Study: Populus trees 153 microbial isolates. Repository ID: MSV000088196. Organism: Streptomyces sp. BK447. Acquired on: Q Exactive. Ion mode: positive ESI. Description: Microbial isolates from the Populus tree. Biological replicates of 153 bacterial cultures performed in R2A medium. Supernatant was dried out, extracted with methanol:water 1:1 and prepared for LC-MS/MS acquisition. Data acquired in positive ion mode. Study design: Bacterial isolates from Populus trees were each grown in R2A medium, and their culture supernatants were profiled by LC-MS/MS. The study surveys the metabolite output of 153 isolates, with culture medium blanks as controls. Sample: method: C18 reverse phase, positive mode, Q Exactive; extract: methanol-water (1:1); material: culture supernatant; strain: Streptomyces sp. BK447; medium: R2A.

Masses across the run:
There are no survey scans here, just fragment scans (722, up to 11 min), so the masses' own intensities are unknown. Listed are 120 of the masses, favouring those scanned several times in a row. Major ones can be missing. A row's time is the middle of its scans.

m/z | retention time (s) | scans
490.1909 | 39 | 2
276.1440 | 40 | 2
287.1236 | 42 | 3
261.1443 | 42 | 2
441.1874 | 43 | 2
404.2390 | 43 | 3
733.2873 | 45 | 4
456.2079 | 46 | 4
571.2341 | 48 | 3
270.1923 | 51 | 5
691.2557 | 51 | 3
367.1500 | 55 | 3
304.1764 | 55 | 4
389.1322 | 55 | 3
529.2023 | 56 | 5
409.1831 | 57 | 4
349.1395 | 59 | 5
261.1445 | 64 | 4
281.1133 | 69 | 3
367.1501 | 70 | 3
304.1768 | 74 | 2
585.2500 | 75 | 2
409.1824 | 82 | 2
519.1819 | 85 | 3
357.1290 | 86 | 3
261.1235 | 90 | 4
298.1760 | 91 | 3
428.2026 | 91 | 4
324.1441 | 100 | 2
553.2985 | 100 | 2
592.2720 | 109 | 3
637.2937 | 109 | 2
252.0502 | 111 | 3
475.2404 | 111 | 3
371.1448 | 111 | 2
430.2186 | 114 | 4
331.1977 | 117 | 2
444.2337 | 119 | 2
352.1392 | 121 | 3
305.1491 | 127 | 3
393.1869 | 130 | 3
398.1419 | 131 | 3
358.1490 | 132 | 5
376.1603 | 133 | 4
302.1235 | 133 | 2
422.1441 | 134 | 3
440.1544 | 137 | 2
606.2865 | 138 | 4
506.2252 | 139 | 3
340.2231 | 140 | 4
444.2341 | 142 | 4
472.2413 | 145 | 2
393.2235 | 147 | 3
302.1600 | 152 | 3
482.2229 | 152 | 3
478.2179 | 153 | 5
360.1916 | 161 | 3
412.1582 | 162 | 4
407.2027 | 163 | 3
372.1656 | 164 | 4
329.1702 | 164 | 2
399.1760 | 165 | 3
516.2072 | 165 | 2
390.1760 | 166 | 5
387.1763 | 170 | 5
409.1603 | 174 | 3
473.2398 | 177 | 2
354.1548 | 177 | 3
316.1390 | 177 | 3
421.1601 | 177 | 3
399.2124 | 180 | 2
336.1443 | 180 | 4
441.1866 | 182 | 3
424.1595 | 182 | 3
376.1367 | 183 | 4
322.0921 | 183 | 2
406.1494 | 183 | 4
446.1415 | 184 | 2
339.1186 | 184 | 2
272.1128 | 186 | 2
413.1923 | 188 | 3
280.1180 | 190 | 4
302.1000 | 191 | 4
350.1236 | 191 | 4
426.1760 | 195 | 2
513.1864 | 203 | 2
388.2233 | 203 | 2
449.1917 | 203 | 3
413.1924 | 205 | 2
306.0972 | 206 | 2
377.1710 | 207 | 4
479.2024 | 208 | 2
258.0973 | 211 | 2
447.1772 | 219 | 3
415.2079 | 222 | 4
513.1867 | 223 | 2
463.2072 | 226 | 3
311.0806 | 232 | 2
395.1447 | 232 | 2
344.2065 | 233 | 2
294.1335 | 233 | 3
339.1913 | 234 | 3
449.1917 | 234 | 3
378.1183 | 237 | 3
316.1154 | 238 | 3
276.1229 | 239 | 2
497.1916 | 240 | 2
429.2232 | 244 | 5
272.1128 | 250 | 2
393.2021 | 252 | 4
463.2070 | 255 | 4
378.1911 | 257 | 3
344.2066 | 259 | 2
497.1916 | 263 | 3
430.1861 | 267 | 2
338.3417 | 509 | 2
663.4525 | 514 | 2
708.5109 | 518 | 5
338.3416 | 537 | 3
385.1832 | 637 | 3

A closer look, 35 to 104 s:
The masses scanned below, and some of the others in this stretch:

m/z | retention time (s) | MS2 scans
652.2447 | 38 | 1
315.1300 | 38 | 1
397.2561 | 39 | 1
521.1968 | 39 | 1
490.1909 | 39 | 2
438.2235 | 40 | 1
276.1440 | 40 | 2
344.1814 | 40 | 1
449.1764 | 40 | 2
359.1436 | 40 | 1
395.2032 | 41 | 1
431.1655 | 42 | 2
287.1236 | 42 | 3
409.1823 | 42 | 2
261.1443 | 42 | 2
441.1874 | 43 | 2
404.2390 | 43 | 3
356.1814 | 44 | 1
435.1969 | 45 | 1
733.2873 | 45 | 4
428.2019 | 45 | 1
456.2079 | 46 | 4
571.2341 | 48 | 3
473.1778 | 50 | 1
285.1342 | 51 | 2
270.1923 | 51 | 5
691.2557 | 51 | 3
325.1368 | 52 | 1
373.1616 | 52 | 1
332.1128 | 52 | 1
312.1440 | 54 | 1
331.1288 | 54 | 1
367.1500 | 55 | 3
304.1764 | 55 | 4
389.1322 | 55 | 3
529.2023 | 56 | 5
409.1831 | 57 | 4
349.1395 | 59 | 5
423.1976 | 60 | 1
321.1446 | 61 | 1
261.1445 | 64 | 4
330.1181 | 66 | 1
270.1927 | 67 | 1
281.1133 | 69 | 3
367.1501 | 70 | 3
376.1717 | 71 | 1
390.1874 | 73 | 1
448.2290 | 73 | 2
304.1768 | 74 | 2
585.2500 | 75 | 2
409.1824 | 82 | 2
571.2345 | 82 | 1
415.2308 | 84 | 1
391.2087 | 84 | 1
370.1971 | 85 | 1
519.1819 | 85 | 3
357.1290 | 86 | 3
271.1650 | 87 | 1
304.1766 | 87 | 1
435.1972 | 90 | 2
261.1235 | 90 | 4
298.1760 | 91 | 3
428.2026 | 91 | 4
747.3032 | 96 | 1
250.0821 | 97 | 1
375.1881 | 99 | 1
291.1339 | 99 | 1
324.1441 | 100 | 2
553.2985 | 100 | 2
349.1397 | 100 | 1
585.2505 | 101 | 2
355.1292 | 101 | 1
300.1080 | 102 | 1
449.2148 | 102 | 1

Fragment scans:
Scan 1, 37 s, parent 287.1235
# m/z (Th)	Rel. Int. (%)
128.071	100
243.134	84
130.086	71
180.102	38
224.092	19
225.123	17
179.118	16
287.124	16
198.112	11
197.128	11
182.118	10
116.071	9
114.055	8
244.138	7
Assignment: Ion formula C12H19N2O6+; adduct and structure open.
Assigned peaks:
- 287.124 C12H19N2O6+ (precursor)
- 243.134 C11H19N2O4+ (loss of CO2)
- 225.123 C11H17N2O3+ (loss of CH2O3)
- 224.092 C11H14NO4+ (loss of CH5NO2)
- 198.112 C10H16NO3+ (loss of C2H3NO3)
- 197.128 C10H17N2O2+ (loss of C2H2O4)
- 182.118 C10H16NO2+
- 180.102 C10H14NO2+
- 179.118 C10H15N2O+
- 130.086 C6H12NO2+
- 128.071 C6H10NO2+
- 116.071 C5H10NO2+
- 114.055 C5H8NO2+

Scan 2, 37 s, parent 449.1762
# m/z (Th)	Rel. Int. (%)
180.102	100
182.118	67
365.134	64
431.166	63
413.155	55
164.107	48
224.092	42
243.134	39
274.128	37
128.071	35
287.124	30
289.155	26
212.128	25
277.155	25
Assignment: Ion C18H29N2O11+, likely [M+H]+ of C18H28N2O11; structure open.
Assigned peaks:
- 431.166 C18H27N2O10+ (loss of H2O)
- 413.155 C18H25N2O9+ (loss of 2 H2O)
- 365.134 C17H21N2O7+
- 289.155 C16H21N2O3+
- 287.124 C12H19N2O6+
- 277.155 C15H21N2O3+
- 274.128 C12H20NO6+
- 243.134 C11H19N2O4+
- 224.092 C11H14NO4+
- 212.128 C11H18NO3+
- 182.118 C10H16NO2+
- 180.102 C10H14NO2+
- 164.107 C10H14NO+
- 128.071 C6H10NO2+

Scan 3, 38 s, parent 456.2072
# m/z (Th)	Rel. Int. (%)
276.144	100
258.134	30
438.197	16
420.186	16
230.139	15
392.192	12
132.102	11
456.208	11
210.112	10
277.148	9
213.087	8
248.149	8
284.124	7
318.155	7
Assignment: Ion C18H34NO12+, likely [M+H]+ of C18H33NO12; structure open.
Assigned peaks:
- 456.208 C18H34NO12+ (precursor)
- 438.197 C18H32NO11+ (loss of H2O)
- 420.186 C18H30NO10+ (loss of 2 H2O)
- 392.192 C17H30NO9+ (loss of CH2O2 + H2O)
- 318.155 C14H24NO7+
- 276.144 C12H22NO6+
- 258.134 C12H20NO5+
- 248.149 C11H22NO5+
- 230.139 C11H20NO4+
- 210.112 C11H16NO3+
- 132.102 C6H14NO2+

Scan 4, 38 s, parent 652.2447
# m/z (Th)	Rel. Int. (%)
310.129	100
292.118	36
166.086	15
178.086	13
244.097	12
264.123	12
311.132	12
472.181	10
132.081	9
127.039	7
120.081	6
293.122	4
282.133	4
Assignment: Ion formula C27H42NO17+; adduct and structure open.
Assigned peaks:
- 472.181 C21H30NO11+
- 310.129 C15H20NO6+
- 292.118 C15H18NO5+
- 282.133 C14H20NO5+
- 264.123 C14H18NO4+
- 244.097 C14H14NO3+
- 178.086 C10H12NO2+
- 166.086 C9H12NO2+
- 132.081 C9H10N+
- 127.039 C6H7O3+

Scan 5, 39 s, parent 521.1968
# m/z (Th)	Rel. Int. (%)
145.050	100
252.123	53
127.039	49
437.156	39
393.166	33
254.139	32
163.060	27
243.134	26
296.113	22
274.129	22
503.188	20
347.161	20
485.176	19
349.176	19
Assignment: Best ion formula, uncertain: C21H33N2O13+.
Assigned peaks:
- 503.188 C21H31N2O12+ (loss of H2O)
- 485.176 C21H29N2O11+ (loss of 2 H2O)
- 437.156 C20H25N2O9+
- 393.166 C19H25N2O7+
- 349.176 C18H25N2O5+
- 347.161 C18H23N2O5+
- 296.113 C14H18NO6+
- 274.129 C12H20NO6+
- 254.139 C13H20NO4+
- 252.123 C13H18NO4+
- 243.134 C11H19N2O4+
- 163.060 C6H11O5+
- 145.050 C6H9O4+
- 127.039 C6H7O3+

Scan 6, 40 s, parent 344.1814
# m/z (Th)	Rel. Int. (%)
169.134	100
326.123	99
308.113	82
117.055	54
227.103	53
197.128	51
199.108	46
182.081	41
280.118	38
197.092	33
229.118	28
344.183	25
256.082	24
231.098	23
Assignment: Ion C15H26N3O6+, likely [M+H]+ of C15H25N3O6; structure open.
Assigned peaks:
- 344.183 C15H26N3O6+ (precursor)
- 280.118 C14H18NO5+
- 256.082 C11H14NO6+ (loss of C4H12N2)
- 231.098 C9H15N2O5+
- 229.118 C10H17N2O4+
- 227.103 C10H15N2O4+
- 199.108 C9H15N2O3+
- 197.128 C10H17N2O2+
- 197.092 C9H13N2O3+
- 182.081 C9H12NO3+
- 169.134 C9H17N2O+
- 117.055 C5H9O3+

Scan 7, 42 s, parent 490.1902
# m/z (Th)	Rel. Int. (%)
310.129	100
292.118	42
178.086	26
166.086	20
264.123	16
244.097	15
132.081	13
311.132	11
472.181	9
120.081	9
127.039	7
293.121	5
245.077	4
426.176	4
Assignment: Ion C21H32NO12+, likely [M+H]+ of C21H31NO12; structure open.
Ranked candidates for C21H31NO12 [M+H]+:
- O=C(O)C(Cc1ccccc1)NCC1(O)OCC(O)C(OC2OC(CO)C(O)C(O)C2O)C1O: 0.10
- none of these: 0.90
Assigned peaks:
- 472.181 C21H30NO11+ (loss of H2O)
- 426.176 C20H28NO9+ (loss of CH2O2 + H2O)
- 310.129 C15H20NO6+
- 292.118 C15H18NO5+
- 264.123 C14H18NO4+
- 244.097 C14H14NO3+
- 178.086 C10H12NO2+
- 166.086 C9H12NO2+
- 132.081 C9H10N+
- 127.039 C6H7O3+

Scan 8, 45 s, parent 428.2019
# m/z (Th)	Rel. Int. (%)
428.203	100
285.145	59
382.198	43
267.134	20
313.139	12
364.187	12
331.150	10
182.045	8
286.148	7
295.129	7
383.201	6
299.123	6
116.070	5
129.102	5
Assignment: Ion C19H30N3O8+, likely [M+H]+ of C19H29N3O8; structure open.
Assigned peaks:
- 428.203 C19H30N3O8+ (precursor)
- 382.198 C18H28N3O6+ (loss of CH2O2)
- 364.187 C18H26N3O5+ (loss of CH2O2 + H2O)
- 331.150 C14H23N2O7+ (loss of C5H7NO)
- 313.139 C14H21N2O6+
- 299.123 C13H19N2O6+
- 295.129 C14H19N2O5+
- 285.145 C13H21N2O5+
- 267.134 C13H19N2O4+
- 182.045 C8H8NO4+
- 129.102 C6H13N2O+
- 116.070 C5H10NO2+

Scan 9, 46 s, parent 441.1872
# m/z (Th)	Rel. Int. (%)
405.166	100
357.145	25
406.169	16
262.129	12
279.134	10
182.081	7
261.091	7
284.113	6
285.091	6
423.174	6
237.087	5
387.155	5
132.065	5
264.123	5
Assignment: Ion C20H29N2O9+, likely [M+H]+ of C20H28N2O9; structure open.
Assigned peaks:
- 405.166 C20H25N2O7+ (loss of 2 H2O)
- 387.155 C20H23N2O6+ (loss of 3 H2O)
- 357.145 C19H21N2O5+
- 284.113 C13H18NO6+
- 279.134 C14H19N2O4+
- 264.123 C14H18NO4+
- 262.129 C11H20NO6+
- 261.091 C18H13O2+
- 237.087 C11H13N2O4+
- 182.081 C9H12NO3+
- 132.065 C5H10NO3+

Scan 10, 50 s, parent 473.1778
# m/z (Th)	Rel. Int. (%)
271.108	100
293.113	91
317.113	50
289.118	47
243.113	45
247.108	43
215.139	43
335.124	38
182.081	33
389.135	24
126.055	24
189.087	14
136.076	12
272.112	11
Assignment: Ion C20H29N2O11+, likely [M+H]+ of C20H28N2O11; structure open.
Assigned peaks:
- 389.135 C19H21N2O7+
- 335.124 C16H19N2O6+
- 293.113 C14H17N2O5+
- 289.118 C15H17N2O4+
- 247.108 C13H15N2O3+
- 243.113 C14H15N2O2+
- 215.139 C10H19N2O3+
- 189.087 C7H13N2O4+
- 182.081 C9H12NO3+
- 136.076 C8H10NO+
- 126.055 C6H8NO2+

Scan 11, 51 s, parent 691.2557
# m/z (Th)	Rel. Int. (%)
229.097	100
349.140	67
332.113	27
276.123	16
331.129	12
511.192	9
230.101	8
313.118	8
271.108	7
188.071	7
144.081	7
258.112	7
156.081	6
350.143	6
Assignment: Ion C29H43N2O17+, likely [M+H]+ of C29H42N2O17; structure open.
Assigned peaks:
- 511.192 C23H31N2O11+
- 349.140 C17H21N2O6+
- 332.113 C17H18NO6+
- 331.129 C17H19N2O5+
- 313.118 C17H17N2O4+
- 276.123 C15H18NO4+
- 271.108 C15H15N2O3+
- 258.112 C15H16NO3+
- 229.097 C13H13N2O2+
- 188.071 C11H10NO2+
- 156.081 C11H10N+
- 144.081 C10H10N+

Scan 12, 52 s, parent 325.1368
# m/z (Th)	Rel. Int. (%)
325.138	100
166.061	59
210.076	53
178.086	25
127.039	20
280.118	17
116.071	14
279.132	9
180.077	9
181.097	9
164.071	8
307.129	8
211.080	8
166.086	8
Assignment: Losses from the precursor: CH2O2 to 279.132. Low-mass fragments fit 127.039 C6H7O3+, 116.071 C5H10NO2+.

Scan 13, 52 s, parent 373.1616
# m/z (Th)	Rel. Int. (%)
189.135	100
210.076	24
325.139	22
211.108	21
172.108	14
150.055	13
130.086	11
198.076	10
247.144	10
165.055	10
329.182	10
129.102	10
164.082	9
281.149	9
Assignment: Tentative formulas, best first: C17H21N6O4+, score 0.63. If right, neutral C17H20N6O4, [M+H]+. Assuming C17H21N6O4+: peaks explained: 247.144 C14H19N2O2+, 211.108 C10H15N2O3+, 210.076 C10H12NO4+, 198.076 C9H12NO4+, 172.108 C7H14N3O2+, 165.055 C9H9O3+, 164.082 C8H10N3O+, 150.055 C8H8NO2+, 130.086 C6H12NO2+, 129.102 C6H13N2O+.

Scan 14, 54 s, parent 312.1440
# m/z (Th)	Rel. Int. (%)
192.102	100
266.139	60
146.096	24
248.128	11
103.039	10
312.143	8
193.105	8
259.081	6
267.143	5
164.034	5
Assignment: Ion C15H22NO6+, likely [M+H]+ of C15H21NO6; structure open.
Assigned peaks:
- 312.143 C15H22NO6+ (precursor)
- 266.139 C14H20NO4+ (loss of CH2O2)
- 248.128 C14H18NO3+ (loss of CH2O2 + H2O)
- 192.102 C11H14NO2+
- 164.034 C8H6NO3+
- 146.096 C10H12N+
- 103.039 C4H7O3+

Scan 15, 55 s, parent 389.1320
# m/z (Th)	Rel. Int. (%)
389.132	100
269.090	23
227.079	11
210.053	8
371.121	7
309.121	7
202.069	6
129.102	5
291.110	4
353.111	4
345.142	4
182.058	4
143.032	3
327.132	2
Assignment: Ion C17H22N2NaO7+, likely [M+Na]+ of C17H22N2O7; structure open.
Ranked candidates for C17H22N2O7 [M+Na]+:
- O=CC(NC(Cc1c[nH]c2ccccc12)C(=O)O)C(O)C(O)C(O)CO (in silico): 0.12
- O=C(O)C(CC1=C2C=CC=CC2N=C1)NCC1(O)OCC(O)C(O)C1O: 0.10
- O=C(O)C(Cc1c[nH]c2ccccc12)NCC(=O)C(O)C(O)C(O)CO: 0.03
- none of these: 0.75
Assigned peaks:
- 389.132 C17H22N2NaO7+ (precursor)
- 371.121 C17H20N2NaO6+ (loss of H2O)
- 345.142 C16H22N2NaO5+ (loss of CO2)
- 327.132 C16H20N2NaO4+ (loss of CH2O3)
- 309.121 C16H18N2NaO3+ (loss of CH4O4)
- 269.090 C13H14N2NaO3+
- 227.079 C11H12N2NaO2+
- 210.053 C11H9NNaO2+
- 202.069 C6H13NNaO5+
- 182.058 C10H9NNaO+
- 143.032 C4H8NaO4+
- 129.102 C6H13N2O+

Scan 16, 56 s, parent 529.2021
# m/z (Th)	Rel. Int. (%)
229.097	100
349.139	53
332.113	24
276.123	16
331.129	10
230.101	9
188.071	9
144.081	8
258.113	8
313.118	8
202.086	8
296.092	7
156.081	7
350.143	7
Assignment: Ion C23H33N2O12+, likely [M+H]+ of C23H32N2O12; structure open.
Assigned peaks:
- 349.139 C17H21N2O6+
- 332.113 C17H18NO6+
- 331.129 C17H19N2O5+
- 276.123 C15H18NO4+
- 258.113 C15H16NO3+
- 229.097 C13H13N2O2+
- 202.086 C12H12NO2+
- 188.071 C11H10NO2+
- 156.081 C11H10N+
- 144.081 C10H10N+

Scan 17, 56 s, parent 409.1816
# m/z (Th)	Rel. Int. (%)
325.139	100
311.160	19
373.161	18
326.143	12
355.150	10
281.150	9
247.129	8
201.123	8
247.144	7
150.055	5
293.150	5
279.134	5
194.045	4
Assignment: Ion C16H29N2O10+, likely [M+H]+ of C16H28N2O10; structure open.
Assigned peaks:
- 373.161 C16H25N2O8+ (loss of 2 H2O)
- 355.150 C16H23N2O7+ (loss of 3 H2O)
- 325.139 C15H21N2O6+
- 311.160 C15H23N2O5+
- 293.150 C15H21N2O4+
- 281.150 C14H21N2O4+
- 279.134 C14H19N2O4+
- 247.144 C14H19N2O2+
- 247.129 C10H19N2O5+
- 201.123 C9H17N2O3+
- 194.045 C9H8NO4+
- 150.055 C8H8NO2+

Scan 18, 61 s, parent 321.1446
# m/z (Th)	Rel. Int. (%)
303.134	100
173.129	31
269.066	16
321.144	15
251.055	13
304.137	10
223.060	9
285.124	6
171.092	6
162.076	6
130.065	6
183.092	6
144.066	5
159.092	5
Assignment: Ion C16H21N2O5+, likely [M+H]+ of C16H20N2O5; structure open.
Assigned peaks:
- 321.144 C16H21N2O5+ (precursor)
- 303.134 C16H19N2O4+ (loss of H2O)
- 285.124 C16H17N2O3+ (loss of 2 H2O)
- 223.060 C11H11O5+ (loss of C5H10N2)
- 183.092 C12H11N2+
- 173.129 C8H17N2O2+
- 171.092 C11H11N2+
- 162.076 C6H12NO4+
- 159.092 C10H11N2+
- 144.066 C6H10NO3+
- 130.065 C9H8N+

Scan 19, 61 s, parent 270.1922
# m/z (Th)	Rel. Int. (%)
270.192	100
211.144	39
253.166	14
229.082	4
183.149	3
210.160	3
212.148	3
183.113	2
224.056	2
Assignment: Ion C12H24N5O2+, likely [M+H]+ of C12H23N5O2; structure open.
Ranked candidates for C12H23N5O2 [M+H]+:
- cyclo(L-Leu-Arg), CC(C)CC1NC(=O)C(CCCNC(=N)N)NC1=O: 0.43
- CCC(C)C1NC(=O)C(CCCNC(=N)N)NC1=O (in silico): 0.04
- none of these: 0.53
Assigned peaks:
- 270.192 C12H24N5O2+ (precursor)
- 253.166 C12H21N4O2+ (loss of NH3)
- 211.144 C11H19N2O2+ (loss of CH5N3)
- 210.160 C11H20N3O+ (loss of CH4N2O)
- 183.149 C10H19N2O+ (loss of C2H5N3O)
- 183.113 C9H15N2O2+ (loss of C3H9N3)

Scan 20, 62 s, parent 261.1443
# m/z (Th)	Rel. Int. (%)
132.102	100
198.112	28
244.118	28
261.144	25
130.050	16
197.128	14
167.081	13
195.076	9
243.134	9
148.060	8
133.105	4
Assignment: Ion formula C11H21N2O5+; adduct and structure open.
Assigned peaks:
- 261.144 C11H21N2O5+ (precursor)
- 244.118 C11H18NO5+ (loss of NH3)
- 243.134 C11H19N2O4+ (loss of H2O)
- 198.112 C10H16NO3+ (loss of CH5NO2)
- 197.128 C10H17N2O2+ (loss of CH2O2 + H2O)
- 195.076 C9H11N2O3+
- 167.081 C8H11N2O2+
- 148.060 C5H10NO4+
- 132.102 C6H14NO2+
- 130.050 C5H8NO3+

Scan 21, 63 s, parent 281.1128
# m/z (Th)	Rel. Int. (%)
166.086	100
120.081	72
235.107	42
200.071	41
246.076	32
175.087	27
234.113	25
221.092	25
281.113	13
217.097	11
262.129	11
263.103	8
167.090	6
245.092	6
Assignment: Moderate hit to Asp-Phe, NC(CC(=O)O)C(=O)NC(Cc1ccccc1)C(=O)O; C13H16N2O5 as [M+H]+. The formula is firmer than the structure.
Assigned peaks:
- 281.113 C13H17N2O5+ (precursor)
- 263.103 C13H15N2O4+ (loss of H2O)
- 246.076 C13H12NO4+ (loss of H2O + NH3)
- 245.092 C13H13N2O3+ (loss of 2 H2O)
- 235.107 C12H15N2O3+ (loss of CH2O2)
- 221.092 C11H13N2O3+ (loss of C2H4O2)
- 217.097 C12H13N2O2+ (loss of CH2O2 + H2O)
- 200.071 C12H10NO2+
- 175.087 C10H11N2O+
- 166.086 C9H12NO2+

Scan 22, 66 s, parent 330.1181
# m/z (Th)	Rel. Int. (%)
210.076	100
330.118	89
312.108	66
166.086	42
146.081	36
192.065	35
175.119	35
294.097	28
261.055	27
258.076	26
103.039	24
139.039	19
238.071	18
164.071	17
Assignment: Ion formula C14H20NO8+; adduct and structure open.
Assigned peaks:
- 330.118 C14H20NO8+ (precursor)
- 312.108 C14H18NO7+ (loss of H2O)
- 294.097 C14H16NO6+ (loss of 2 H2O)
- 258.076 C14H12NO4+
- 238.071 C11H12NO5+ (loss of C3H8O3)
- 210.076 C10H12NO4+
- 192.065 C10H10NO3+
- 166.086 C9H12NO2+
- 164.071 C9H10NO2+
- 146.081 C6H12NO3+
- 139.039 C7H7O3+
- 103.039 C4H7O3+

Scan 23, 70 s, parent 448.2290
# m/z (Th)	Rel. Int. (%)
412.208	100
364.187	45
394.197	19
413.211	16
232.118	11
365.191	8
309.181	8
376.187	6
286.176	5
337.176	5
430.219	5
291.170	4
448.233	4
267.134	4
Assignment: Ion C19H34N3O9+, likely [M+H]+ of C19H33N3O9; structure open.
Assigned peaks:
- 448.233 C19H34N3O9+ (precursor)
- 430.219 C19H32N3O8+ (loss of H2O)
- 412.208 C19H30N3O7+ (loss of 2 H2O)
- 394.197 C19H28N3O6+ (loss of 3 H2O)
- 376.187 C19H26N3O5+
- 364.187 C18H26N3O5+
- 337.176 C17H25N2O5+
- 309.181 C16H25N2O4+
- 291.170 C16H23N2O3+
- 286.176 C13H24N3O4+
- 267.134 C13H19N2O4+
- 232.118 C10H18NO5+

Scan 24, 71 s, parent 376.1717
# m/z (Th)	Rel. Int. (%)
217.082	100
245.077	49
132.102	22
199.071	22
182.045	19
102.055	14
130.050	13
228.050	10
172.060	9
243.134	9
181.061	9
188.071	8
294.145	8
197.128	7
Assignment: Ion C15H26N3O8+, likely [M+H]+ of C15H25N3O8; structure open.
Assigned peaks:
- 294.145 C14H20N3O4+
- 245.077 C9H13N2O6+
- 243.134 C11H19N2O4+
- 228.050 C9H10NO6+
- 217.082 C8H13N2O5+
- 199.071 C8H11N2O4+
- 197.128 C10H17N2O2+
- 188.071 C11H10NO2+
- 182.045 C8H8NO4+
- 181.061 C8H9N2O3+
- 172.060 C7H10NO4+
- 132.102 C6H14NO2+
- 130.050 C5H8NO3+
- 102.055 C4H8NO2+

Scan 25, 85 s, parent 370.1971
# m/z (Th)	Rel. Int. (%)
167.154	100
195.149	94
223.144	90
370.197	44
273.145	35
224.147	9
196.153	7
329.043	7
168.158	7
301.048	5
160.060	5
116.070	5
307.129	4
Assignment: Ion C17H28N3O6+, likely [M+H]+ of C17H27N3O6; structure open.
Assigned peaks:
- 370.197 C17H28N3O6+ (precursor)
- 307.129 C15H19N2O5+
- 273.145 C12H21N2O5+ (loss of C5H7NO)
- 223.144 C12H19N2O2+
- 195.149 C11H19N2O+
- 167.154 C10H19N2+
- 160.060 C6H10NO4+
- 116.070 C5H10NO2+

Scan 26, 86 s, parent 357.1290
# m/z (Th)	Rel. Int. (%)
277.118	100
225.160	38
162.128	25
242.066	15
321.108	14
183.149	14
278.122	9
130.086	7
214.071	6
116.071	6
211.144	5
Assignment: Formula only (level 4): C15H20N2O8, [M+H]+.
Assigned peaks:
- 321.108 C15H17N2O6+ (loss of 2 H2O)
- 277.118 C14H17N2O4+ (loss of CH4O4)
- 242.066 C10H12NO6+
- 225.160 C12H21N2O2+
- 214.071 C9H12NO5+
- 211.144 C11H19N2O2+
- 162.128 C11H16N+
- 130.086 C6H12NO2+
- 116.071 C5H10NO2+

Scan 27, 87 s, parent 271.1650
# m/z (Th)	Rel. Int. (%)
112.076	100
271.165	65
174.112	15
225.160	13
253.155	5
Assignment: Ion C13H23N2O4+, likely [M+H]+ of C13H22N2O4; structure open. Likely class: Carboxylic acids and derivatives.
Assigned peaks:
- 271.165 C13H23N2O4+ (precursor)
- 253.155 C13H21N2O3+ (loss of H2O)
- 225.160 C12H21N2O2+ (loss of CH2O2)
- 174.112 C8H16NO3+ (loss of C5H7NO)
- 112.076 C6H10NO+

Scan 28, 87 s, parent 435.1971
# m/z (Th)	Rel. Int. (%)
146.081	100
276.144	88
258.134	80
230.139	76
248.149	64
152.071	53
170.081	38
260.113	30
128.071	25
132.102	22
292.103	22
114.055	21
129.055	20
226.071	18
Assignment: Best formula C18H30N2O10 as [M+H]+; not identified further.
Assigned peaks:
- 292.103 C11H18NO8+
- 276.144 C12H22NO6+
- 260.113 C11H18NO6+
- 258.134 C12H20NO5+
- 248.149 C11H22NO5+
- 230.139 C11H20NO4+
- 226.071 C10H12NO5+
- 170.081 C8H12NO3+
- 152.071 C8H10NO2+
- 146.081 C6H12NO3+
- 132.102 C6H14NO2+
- 129.055 C6H9O3+
- 128.071 C6H10NO2+
- 114.055 C5H8NO2+

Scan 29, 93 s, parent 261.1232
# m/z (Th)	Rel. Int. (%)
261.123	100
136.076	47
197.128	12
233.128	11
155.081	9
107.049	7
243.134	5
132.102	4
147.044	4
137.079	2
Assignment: Ion formula C14H17N2O3+; adduct and structure open. Likely class: Carboxylic acids and derivatives.
Assigned peaks:
- 261.123 C14H17N2O3+ (precursor)
- 233.128 C13H17N2O2+ (loss of CO)
- 155.081 C7H11N2O2+
- 147.044 C9H7O2+
- 136.076 C8H10NO+
- 107.049 C7H7O+

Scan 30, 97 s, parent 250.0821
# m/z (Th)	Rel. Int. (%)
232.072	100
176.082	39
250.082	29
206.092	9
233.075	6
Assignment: Ion formula C11H12N3O4+; adduct and structure open.
Assigned peaks:
- 250.082 C11H12N3O4+ (precursor)
- 232.072 C11H10N3O3+ (loss of H2O)
- 206.092 C10H12N3O2+ (loss of CO2)
- 176.082 C9H10N3O+ (loss of C2H2O3)

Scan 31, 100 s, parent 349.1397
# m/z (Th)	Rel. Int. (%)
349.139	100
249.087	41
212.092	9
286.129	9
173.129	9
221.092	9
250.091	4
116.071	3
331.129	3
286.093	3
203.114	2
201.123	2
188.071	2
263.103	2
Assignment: Best ion formula, uncertain: C17H21N2O6+.
Assigned peaks:
- 349.139 C17H21N2O6+ (precursor)
- 331.129 C17H19N2O5+ (loss of H2O)
- 263.103 C13H15N2O4+ (loss of C4H6O2)
- 249.087 C12H13N2O4+
- 221.092 C11H13N2O3+
- 212.092 C10H14NO4+
- 201.123 C9H17N2O3+
- 188.071 C11H10NO2+
- 116.071 C5H10NO2+

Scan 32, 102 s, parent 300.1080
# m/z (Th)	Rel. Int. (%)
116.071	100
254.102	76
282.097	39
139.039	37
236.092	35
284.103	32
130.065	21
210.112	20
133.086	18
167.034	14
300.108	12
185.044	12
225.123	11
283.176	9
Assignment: Ion C13H18NO7+, likely [M+H]+ of C13H17NO7; structure open.
Assigned peaks:
- 300.108 C13H18NO7+ (precursor)
- 282.097 C13H16NO6+ (loss of H2O)
- 254.102 C12H16NO5+ (loss of CH2O2)
- 236.092 C12H14NO4+ (loss of CH2O2 + H2O)
- 210.112 C11H16NO3+ (loss of C2H2O4)
- 185.044 C8H9O5+
- 167.034 C8H7O4+
- 139.039 C7H7O3+
- 133.086 C6H13O3+
- 130.065 C9H8N+
- 116.071 C5H10NO2+

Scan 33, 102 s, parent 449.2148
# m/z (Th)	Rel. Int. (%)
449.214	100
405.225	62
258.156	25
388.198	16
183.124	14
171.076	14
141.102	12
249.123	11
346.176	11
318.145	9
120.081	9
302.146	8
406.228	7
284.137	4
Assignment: Ion C20H29N6O6+, likely [M+H]+ of C20H28N6O6; structure open.
Assigned peaks:
- 449.214 C20H29N6O6+ (precursor)
- 405.225 C19H29N6O4+ (loss of CO2)
- 388.198 C19H26N5O4+ (loss of CH3NO2)
- 346.176 C18H24N3O4+
- 318.145 C16H20N3O4+
- 302.146 C11H20N5O5+
- 284.137 C11H18N5O4+
- 258.156 C10H20N5O3+
- 249.123 C13H17N2O3+
- 183.124 C8H15N4O+
- 171.076 C7H11N2O3+
- 141.102 C7H13N2O+

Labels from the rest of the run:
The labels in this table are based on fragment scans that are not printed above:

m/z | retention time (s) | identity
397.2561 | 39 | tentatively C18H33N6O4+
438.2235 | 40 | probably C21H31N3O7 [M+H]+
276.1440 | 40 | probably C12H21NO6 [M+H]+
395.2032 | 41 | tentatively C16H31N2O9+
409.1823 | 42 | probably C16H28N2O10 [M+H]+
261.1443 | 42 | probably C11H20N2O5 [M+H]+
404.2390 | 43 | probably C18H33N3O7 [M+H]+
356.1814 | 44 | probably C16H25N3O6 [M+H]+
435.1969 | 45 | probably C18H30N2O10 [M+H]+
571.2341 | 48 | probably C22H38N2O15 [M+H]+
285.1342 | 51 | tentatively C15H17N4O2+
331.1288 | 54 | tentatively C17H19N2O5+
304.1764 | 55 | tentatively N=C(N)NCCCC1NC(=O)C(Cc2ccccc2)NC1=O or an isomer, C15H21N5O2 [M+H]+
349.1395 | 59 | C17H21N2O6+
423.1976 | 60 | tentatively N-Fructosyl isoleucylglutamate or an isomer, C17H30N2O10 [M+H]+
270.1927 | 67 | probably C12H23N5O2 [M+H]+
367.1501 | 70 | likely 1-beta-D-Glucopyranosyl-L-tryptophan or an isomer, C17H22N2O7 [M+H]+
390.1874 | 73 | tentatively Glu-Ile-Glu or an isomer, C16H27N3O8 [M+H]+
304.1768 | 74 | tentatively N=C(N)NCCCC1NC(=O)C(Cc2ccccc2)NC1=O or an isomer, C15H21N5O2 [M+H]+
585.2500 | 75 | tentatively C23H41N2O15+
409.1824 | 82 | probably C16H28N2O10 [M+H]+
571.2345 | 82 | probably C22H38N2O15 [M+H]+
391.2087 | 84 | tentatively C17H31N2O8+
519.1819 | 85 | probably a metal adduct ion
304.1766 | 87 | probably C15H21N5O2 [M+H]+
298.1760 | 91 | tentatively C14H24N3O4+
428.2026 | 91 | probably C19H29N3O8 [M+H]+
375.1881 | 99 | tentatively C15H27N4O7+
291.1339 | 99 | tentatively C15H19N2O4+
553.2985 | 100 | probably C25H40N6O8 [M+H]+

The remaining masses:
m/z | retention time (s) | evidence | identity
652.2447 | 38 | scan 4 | C27H42NO17+
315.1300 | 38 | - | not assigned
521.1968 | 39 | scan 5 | tentatively C21H33N2O13+
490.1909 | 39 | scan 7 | probably C21H31NO12 [M+H]+
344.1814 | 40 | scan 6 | probably C15H25N3O6 [M+H]+
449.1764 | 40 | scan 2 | probably C18H28N2O11 [M+H]+
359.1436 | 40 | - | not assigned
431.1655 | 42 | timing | probably [M+H-H2O]+ of the molecule that gives 449.1764 (C18H28N2O11)
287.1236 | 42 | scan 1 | C12H19N2O6+
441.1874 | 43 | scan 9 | probably C20H28N2O9 [M+H]+
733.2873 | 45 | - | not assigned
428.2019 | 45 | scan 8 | probably C19H29N3O8 [M+H]+
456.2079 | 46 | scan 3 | probably C18H33NO12 [M+H]+
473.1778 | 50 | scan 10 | probably C20H28N2O11 [M+H]+
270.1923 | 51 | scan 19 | probably C12H23N5O2 [M+H]+
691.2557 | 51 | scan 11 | probably C29H42N2O17 [M+H]+
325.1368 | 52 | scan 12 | not assigned
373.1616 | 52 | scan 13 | not assigned
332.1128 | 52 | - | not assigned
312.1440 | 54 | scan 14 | probably C15H21NO6 [M+H]+
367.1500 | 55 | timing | probably [M+H]+ of the molecule that gives 389.1322 (C17H22N2O7)
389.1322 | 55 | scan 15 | probably C17H22N2O7 [M+Na]+
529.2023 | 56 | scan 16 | probably C23H32N2O12 [M+H]+
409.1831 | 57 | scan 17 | probably C16H28N2O10 [M+H]+
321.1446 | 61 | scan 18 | probably C16H20N2O5 [M+H]+
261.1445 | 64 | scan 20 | C11H21N2O5+
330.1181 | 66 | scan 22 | C14H20NO8+
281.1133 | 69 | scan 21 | tentatively Asp-Phe or an isomer, C13H16N2O5 [M+H]+
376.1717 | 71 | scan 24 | probably C15H25N3O8 [M+H]+
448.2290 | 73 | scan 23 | probably C19H33N3O9 [M+H]+
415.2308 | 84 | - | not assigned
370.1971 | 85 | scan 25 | probably C17H27N3O6 [M+H]+
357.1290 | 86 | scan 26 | probably C15H20N2O8 [M+H]+
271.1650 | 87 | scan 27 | probably C13H22N2O4 [M+H]+
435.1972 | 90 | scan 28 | probably C18H30N2O10 [M+H]+
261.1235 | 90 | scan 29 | C14H17N2O3+
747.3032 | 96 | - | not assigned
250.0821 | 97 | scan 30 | C11H12N3O4+
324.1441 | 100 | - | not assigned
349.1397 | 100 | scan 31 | tentatively C17H21N2O6+
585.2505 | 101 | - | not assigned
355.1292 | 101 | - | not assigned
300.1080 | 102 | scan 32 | probably C13H17NO7 [M+H]+
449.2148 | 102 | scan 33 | probably C20H28N6O6 [M+H]+

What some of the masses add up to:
- At 40 s, 2 masses probably come from one molecule, C18H28N2O11: 449.1764 [M+H]+ and 431.1655 [M+H-H2O]+.
- At 55 s, 2 masses probably come from one molecule, C17H22N2O7: 389.1322 [M+Na]+ and 367.1500 [M+H]+.